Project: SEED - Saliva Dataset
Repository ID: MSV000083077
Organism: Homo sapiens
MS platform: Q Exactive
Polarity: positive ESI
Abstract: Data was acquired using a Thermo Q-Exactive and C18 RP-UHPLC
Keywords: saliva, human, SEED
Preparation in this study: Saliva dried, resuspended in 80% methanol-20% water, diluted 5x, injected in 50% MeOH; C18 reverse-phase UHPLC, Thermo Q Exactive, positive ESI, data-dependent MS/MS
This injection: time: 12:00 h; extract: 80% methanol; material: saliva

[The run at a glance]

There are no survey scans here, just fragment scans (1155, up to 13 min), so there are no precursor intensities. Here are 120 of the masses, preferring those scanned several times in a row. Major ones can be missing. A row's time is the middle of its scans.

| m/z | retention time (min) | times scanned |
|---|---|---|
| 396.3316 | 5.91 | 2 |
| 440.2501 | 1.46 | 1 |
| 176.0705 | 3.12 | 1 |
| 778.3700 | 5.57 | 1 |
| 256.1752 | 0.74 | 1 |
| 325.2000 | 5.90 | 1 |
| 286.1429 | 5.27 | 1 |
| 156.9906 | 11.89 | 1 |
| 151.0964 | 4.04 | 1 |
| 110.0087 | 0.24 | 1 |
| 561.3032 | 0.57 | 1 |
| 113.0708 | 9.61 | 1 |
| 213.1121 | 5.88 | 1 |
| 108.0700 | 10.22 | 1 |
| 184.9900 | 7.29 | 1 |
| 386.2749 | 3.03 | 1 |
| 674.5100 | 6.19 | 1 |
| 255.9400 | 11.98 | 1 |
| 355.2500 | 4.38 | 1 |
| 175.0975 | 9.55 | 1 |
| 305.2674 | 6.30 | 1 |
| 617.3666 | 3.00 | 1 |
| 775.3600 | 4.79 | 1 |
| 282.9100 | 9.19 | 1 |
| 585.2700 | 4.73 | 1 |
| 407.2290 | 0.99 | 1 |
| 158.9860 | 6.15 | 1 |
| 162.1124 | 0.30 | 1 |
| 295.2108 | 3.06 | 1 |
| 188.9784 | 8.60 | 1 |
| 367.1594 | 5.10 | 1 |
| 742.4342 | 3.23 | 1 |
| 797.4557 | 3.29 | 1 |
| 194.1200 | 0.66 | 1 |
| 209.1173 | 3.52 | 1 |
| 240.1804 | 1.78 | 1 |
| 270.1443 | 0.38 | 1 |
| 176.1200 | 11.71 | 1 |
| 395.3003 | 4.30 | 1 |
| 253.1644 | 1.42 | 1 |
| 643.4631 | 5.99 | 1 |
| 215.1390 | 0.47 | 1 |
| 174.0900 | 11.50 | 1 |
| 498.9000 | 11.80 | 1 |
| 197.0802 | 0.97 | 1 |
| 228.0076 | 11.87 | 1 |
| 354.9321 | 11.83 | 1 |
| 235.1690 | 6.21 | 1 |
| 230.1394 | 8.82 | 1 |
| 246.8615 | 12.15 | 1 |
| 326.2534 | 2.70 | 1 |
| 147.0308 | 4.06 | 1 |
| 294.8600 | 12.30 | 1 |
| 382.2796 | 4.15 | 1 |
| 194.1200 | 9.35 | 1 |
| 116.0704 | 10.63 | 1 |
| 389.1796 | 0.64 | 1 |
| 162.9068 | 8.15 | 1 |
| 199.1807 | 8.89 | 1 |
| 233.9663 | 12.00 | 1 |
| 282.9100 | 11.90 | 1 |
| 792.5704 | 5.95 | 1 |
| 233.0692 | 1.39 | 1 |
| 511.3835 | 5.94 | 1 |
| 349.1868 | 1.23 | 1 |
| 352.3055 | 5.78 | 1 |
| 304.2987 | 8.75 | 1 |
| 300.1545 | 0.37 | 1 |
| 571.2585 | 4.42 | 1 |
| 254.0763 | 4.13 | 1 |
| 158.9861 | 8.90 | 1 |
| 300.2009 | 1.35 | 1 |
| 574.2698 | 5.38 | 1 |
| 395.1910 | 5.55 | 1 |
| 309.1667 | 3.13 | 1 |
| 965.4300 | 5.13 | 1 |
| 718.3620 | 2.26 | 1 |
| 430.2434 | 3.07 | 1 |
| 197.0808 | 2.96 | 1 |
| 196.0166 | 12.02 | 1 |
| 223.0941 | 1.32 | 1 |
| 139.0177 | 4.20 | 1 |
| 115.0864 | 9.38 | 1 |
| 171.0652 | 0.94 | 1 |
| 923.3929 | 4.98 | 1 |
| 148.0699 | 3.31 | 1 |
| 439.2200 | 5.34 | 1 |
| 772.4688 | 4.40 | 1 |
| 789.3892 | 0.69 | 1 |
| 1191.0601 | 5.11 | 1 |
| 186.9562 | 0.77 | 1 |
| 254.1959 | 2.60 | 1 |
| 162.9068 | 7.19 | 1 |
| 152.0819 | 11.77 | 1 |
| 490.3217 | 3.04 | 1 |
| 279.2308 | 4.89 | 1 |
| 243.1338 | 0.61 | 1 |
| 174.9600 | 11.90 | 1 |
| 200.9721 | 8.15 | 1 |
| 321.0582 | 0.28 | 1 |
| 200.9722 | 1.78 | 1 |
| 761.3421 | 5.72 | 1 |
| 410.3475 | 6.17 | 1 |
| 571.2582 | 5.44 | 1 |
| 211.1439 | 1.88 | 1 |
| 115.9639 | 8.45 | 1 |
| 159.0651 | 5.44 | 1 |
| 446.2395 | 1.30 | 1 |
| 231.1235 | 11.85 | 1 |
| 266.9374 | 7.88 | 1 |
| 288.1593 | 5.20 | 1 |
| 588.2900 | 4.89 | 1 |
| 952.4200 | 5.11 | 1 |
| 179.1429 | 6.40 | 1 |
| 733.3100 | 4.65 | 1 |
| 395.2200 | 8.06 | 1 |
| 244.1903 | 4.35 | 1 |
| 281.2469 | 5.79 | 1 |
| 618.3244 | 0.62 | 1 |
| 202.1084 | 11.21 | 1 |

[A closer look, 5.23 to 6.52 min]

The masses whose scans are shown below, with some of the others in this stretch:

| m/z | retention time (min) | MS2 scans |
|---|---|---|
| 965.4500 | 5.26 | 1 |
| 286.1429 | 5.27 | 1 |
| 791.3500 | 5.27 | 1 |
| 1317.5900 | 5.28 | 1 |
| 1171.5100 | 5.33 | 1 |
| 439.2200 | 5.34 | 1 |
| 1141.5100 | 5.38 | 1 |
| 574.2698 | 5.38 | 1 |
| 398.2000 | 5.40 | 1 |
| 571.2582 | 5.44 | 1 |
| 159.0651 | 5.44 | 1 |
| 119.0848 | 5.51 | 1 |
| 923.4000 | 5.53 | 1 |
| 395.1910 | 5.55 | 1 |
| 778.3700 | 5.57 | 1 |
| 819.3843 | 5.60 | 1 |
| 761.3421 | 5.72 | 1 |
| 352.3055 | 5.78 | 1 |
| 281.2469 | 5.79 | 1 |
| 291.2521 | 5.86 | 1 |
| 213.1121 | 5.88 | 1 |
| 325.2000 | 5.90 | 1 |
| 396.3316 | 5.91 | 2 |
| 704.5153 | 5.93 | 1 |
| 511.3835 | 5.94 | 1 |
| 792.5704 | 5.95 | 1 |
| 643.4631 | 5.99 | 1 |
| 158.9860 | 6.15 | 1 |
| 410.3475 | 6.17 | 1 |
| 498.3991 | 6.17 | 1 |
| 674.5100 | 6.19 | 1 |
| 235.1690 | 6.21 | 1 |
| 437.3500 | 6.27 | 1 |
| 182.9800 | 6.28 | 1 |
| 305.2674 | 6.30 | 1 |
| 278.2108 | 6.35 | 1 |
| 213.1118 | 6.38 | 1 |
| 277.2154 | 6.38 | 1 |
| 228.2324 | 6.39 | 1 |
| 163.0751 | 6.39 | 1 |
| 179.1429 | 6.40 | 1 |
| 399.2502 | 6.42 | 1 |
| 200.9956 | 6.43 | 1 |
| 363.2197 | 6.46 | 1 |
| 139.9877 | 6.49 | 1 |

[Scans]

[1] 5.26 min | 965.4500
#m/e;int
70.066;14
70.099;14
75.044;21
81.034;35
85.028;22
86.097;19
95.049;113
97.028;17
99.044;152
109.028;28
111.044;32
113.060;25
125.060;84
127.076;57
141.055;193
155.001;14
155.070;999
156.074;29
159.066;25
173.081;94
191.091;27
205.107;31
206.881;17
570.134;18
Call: Fragments with one fitting formula: 155.070 C8H11O3+, 141.055 C7H9O3+, 127.076 C7H11O2+, 125.060 C7H9O2+, 99.044 C5H7O2+, 95.049 C6H7O+.

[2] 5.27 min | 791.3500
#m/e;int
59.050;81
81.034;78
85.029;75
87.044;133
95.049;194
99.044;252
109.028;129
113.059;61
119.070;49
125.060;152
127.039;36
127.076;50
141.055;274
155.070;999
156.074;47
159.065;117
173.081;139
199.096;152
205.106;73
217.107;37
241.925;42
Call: Fragments with one fitting formula: 159.065 C7H11O4+, 155.070 C8H11O3+, 141.055 C7H9O3+, 127.076 C7H11O2+, 125.060 C7H9O2+, 113.059 C6H9O2+, 109.028 C6H5O2+, 99.044 C5H7O2+, 95.049 C6H7O+, 87.044 C4H7O2+, 85.029 C4H5O2+, 81.034 C5H5O+, 59.050 C3H7O+.

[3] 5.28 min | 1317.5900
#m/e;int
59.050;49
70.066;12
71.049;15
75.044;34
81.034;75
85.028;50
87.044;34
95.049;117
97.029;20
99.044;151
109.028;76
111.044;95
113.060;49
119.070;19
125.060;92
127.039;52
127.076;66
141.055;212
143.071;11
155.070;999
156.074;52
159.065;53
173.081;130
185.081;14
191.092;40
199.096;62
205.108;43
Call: Fragments with one fitting formula: 173.081 C8H13O4+, 155.070 C8H11O3+, 141.055 C7H9O3+, 127.076 C7H11O2+, 127.039 C6H7O3+, 125.060 C7H9O2+, 111.044 C6H7O2+, 109.028 C6H5O2+, 99.044 C5H7O2+, 95.049 C6H7O+, 81.034 C5H5O+.

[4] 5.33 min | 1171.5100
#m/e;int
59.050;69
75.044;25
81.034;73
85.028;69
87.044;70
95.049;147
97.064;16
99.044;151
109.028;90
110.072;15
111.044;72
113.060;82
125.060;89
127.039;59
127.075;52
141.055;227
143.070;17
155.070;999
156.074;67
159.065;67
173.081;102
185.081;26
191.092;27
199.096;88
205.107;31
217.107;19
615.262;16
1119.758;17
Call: Fragments with one fitting formula: 159.065 C7H11O4+, 155.070 C8H11O3+, 141.055 C7H9O3+, 127.075 C7H11O2+, 127.039 C6H7O3+, 125.060 C7H9O2+, 113.060 C6H9O2+, 111.044 C6H7O2+, 109.028 C6H5O2+, 99.044 C5H7O2+, 95.049 C6H7O+, 87.044 C4H7O2+, 85.028 C4H5O2+, 81.034 C5H5O+, 59.050 C3H7O+.

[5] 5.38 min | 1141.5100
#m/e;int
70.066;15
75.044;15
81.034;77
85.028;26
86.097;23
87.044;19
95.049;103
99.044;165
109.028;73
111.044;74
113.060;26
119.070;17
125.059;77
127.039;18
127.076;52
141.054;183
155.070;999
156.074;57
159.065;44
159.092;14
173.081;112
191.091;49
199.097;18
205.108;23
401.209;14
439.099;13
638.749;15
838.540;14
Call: Ion formula probably C48H85O30+. Another ion of the same compound would help confirm this.
Peak assignments:
191.091 C8H15O5+
173.081 C8H13O4+
159.065 C7H11O4+
155.070 C8H11O3+
141.054 C7H9O3+
127.076 C7H11O2+
125.059 C7H9O2+
111.044 C6H7O2+
109.028 C6H5O2+
99.044 C5H7O2+
95.049 C6H7O+
81.034 C5H5O+

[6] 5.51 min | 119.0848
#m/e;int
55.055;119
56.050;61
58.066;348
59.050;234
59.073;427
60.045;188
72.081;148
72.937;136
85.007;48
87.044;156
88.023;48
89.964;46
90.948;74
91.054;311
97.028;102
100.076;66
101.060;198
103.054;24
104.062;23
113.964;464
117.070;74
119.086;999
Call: Neutral losses: C2H4 to 91.054. Fragments with one fitting formula: 117.070 C9H9+, 103.054 C8H7+, 91.054 C7H7+, 55.055 C4H7+. Possible markers: 91.054 (benzyl or tropylium).

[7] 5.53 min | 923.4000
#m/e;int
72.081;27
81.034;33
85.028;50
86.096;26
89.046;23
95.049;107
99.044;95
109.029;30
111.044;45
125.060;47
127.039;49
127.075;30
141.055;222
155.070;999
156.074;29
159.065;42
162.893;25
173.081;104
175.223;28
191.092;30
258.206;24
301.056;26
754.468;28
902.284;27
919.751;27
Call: Fragments with one fitting formula: 155.070 C8H11O3+, 141.055 C7H9O3+, 99.044 C5H7O2+, 95.049 C6H7O+, 85.028 C4H5O2+.

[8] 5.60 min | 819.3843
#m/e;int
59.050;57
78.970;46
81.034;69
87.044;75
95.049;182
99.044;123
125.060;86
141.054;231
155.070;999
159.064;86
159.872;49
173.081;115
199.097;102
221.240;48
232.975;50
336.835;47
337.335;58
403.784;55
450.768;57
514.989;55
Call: Fragments with one fitting formula: 155.070 C8H11O3+, 141.054 C7H9O3+, 125.060 C7H9O2+, 99.044 C5H7O2+, 95.049 C6H7O+, 87.044 C4H7O2+, 81.034 C5H5O+, 59.050 C3H7O+.

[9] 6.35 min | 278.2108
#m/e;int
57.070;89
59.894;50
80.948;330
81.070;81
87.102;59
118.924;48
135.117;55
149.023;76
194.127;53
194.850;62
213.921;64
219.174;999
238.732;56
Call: Ion formula probably C17H28NO2+.
Peak assignments:
219.174 C15H23O+
135.117 C10H15+
81.070 C6H9+
57.070 C4H9+

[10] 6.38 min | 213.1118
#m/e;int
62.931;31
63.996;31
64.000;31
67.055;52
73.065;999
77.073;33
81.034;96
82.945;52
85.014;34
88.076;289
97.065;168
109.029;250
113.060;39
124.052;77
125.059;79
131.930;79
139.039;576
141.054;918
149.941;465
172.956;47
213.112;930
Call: Likely formula C11H16O4 ([M+H]+, ion C11H17O4+).
Peak assignments:
213.112 C11H17O4+ precursor
141.054 C7H9O3+
139.039 C7H7O3+
125.059 C7H9O2+
109.029 C6H5O2+
97.065 C6H9O+
81.034 C5H5O+
73.065 C4H9O+
67.055 C5H7+

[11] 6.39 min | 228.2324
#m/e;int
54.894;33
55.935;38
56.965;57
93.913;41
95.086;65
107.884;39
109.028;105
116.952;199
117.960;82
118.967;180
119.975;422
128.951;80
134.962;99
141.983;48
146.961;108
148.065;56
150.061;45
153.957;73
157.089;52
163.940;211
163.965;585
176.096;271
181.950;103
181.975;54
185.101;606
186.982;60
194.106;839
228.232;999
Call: Reads as inorganic or metal-containing ion. This scan alone may not settle the call.

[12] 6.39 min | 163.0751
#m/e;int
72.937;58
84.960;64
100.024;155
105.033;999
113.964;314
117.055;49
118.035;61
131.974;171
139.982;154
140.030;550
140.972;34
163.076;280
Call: The ion is C10H11O2+.

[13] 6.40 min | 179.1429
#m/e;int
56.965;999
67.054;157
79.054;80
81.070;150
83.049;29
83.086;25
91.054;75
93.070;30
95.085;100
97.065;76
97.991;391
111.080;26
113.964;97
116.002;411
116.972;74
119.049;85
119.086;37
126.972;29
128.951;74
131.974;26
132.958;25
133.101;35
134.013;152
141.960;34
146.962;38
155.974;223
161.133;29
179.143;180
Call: The ion is C12H19O+. This scan alone may not settle the call. Some main peaks are unassigned, so the spectrum may be mixed.

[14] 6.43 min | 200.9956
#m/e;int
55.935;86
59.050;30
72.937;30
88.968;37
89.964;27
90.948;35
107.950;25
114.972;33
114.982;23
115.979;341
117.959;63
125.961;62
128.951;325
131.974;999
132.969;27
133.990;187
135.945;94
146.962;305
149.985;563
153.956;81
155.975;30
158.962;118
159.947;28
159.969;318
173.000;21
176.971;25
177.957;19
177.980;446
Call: Reads as inorganic or metal-containing ion.

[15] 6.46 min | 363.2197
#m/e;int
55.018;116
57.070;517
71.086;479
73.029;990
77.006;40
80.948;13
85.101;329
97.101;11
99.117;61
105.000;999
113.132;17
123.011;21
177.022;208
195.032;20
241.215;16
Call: Ion formula probably C18H35O5S+.
Ranked candidates for C18H34O5S [M+H]+:
CCCCCCCCCCCCOC(=O)CCS(=O)CCC(=O)O (in silico) 0.17
other 0.83
Peak assignments:
177.022 C6H9O4S+
105.000 C3H5O2S+
99.117 C7H15+
85.101 C6H13+
77.006 C2H5OS+
73.029 C3H5O2+
71.086 C5H11+
57.070 C4H9+
55.018 C3H3O+

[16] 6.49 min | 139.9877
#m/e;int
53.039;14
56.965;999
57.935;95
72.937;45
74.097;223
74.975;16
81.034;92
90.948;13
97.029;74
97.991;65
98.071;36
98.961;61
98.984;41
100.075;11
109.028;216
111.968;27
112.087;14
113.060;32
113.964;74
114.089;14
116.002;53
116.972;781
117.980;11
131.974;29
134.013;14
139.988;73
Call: Reads as inorganic or metal-containing ion. This scan alone may not settle the call.

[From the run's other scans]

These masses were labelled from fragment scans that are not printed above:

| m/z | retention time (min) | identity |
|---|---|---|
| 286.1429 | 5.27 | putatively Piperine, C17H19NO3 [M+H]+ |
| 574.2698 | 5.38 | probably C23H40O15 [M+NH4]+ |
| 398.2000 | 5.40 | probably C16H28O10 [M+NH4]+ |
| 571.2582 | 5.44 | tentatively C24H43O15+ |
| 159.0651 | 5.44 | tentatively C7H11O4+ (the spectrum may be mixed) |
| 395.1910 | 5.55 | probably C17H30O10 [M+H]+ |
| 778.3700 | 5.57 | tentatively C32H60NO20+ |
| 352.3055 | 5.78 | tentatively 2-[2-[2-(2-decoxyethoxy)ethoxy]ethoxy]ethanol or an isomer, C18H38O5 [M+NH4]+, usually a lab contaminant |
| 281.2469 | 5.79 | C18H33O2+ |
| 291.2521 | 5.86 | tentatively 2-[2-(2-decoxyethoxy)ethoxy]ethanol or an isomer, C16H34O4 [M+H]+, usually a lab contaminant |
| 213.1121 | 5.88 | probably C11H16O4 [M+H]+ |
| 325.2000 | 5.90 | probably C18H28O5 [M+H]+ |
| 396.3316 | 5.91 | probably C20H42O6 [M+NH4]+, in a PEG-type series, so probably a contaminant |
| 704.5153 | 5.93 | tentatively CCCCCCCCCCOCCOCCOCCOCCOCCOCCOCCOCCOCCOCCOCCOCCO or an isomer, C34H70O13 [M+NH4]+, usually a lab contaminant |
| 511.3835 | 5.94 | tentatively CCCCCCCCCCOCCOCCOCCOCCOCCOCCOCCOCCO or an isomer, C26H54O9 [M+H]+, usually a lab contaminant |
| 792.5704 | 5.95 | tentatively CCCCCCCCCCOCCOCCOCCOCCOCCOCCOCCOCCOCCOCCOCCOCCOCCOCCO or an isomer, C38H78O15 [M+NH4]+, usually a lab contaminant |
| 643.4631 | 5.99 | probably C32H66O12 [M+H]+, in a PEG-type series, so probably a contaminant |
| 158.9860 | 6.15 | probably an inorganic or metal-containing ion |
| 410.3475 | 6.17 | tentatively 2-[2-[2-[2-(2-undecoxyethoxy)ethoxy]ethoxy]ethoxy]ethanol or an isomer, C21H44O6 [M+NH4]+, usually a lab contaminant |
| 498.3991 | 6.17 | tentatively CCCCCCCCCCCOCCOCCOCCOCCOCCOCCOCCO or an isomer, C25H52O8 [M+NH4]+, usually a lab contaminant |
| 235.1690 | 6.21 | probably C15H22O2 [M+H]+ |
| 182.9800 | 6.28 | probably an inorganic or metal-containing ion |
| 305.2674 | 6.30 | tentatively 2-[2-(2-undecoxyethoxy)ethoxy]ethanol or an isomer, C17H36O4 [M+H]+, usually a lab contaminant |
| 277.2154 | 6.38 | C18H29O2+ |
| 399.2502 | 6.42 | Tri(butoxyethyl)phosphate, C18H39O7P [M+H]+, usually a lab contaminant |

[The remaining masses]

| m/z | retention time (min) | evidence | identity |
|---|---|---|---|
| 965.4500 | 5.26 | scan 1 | unlabelled |
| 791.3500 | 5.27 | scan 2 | unlabelled |
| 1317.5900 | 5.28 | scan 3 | unlabelled |
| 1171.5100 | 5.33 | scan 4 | unlabelled |
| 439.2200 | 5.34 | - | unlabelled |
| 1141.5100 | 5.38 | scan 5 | tentatively C48H85O30+ |
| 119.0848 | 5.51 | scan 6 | unlabelled |
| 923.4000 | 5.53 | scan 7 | unlabelled |
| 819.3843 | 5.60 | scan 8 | unlabelled |
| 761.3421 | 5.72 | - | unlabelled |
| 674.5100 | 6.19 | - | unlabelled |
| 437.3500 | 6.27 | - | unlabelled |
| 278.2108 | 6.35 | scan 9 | tentatively C17H28NO2+ |
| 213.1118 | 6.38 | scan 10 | probably C11H16O4 [M+H]+ |
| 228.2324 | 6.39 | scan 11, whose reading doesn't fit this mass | unlabelled |
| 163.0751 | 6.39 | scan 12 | probably C10H11O2+ |
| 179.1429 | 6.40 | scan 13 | probably C12H19O+ (the spectrum may be mixed) |
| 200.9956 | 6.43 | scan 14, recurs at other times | probably an inorganic or metal-containing ion (perhaps background, or a peak's tail) |
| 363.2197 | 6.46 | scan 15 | tentatively C18H35O5S+ |
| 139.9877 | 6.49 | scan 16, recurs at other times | probably an inorganic or metal-containing ion (perhaps background, or a peak's tail) |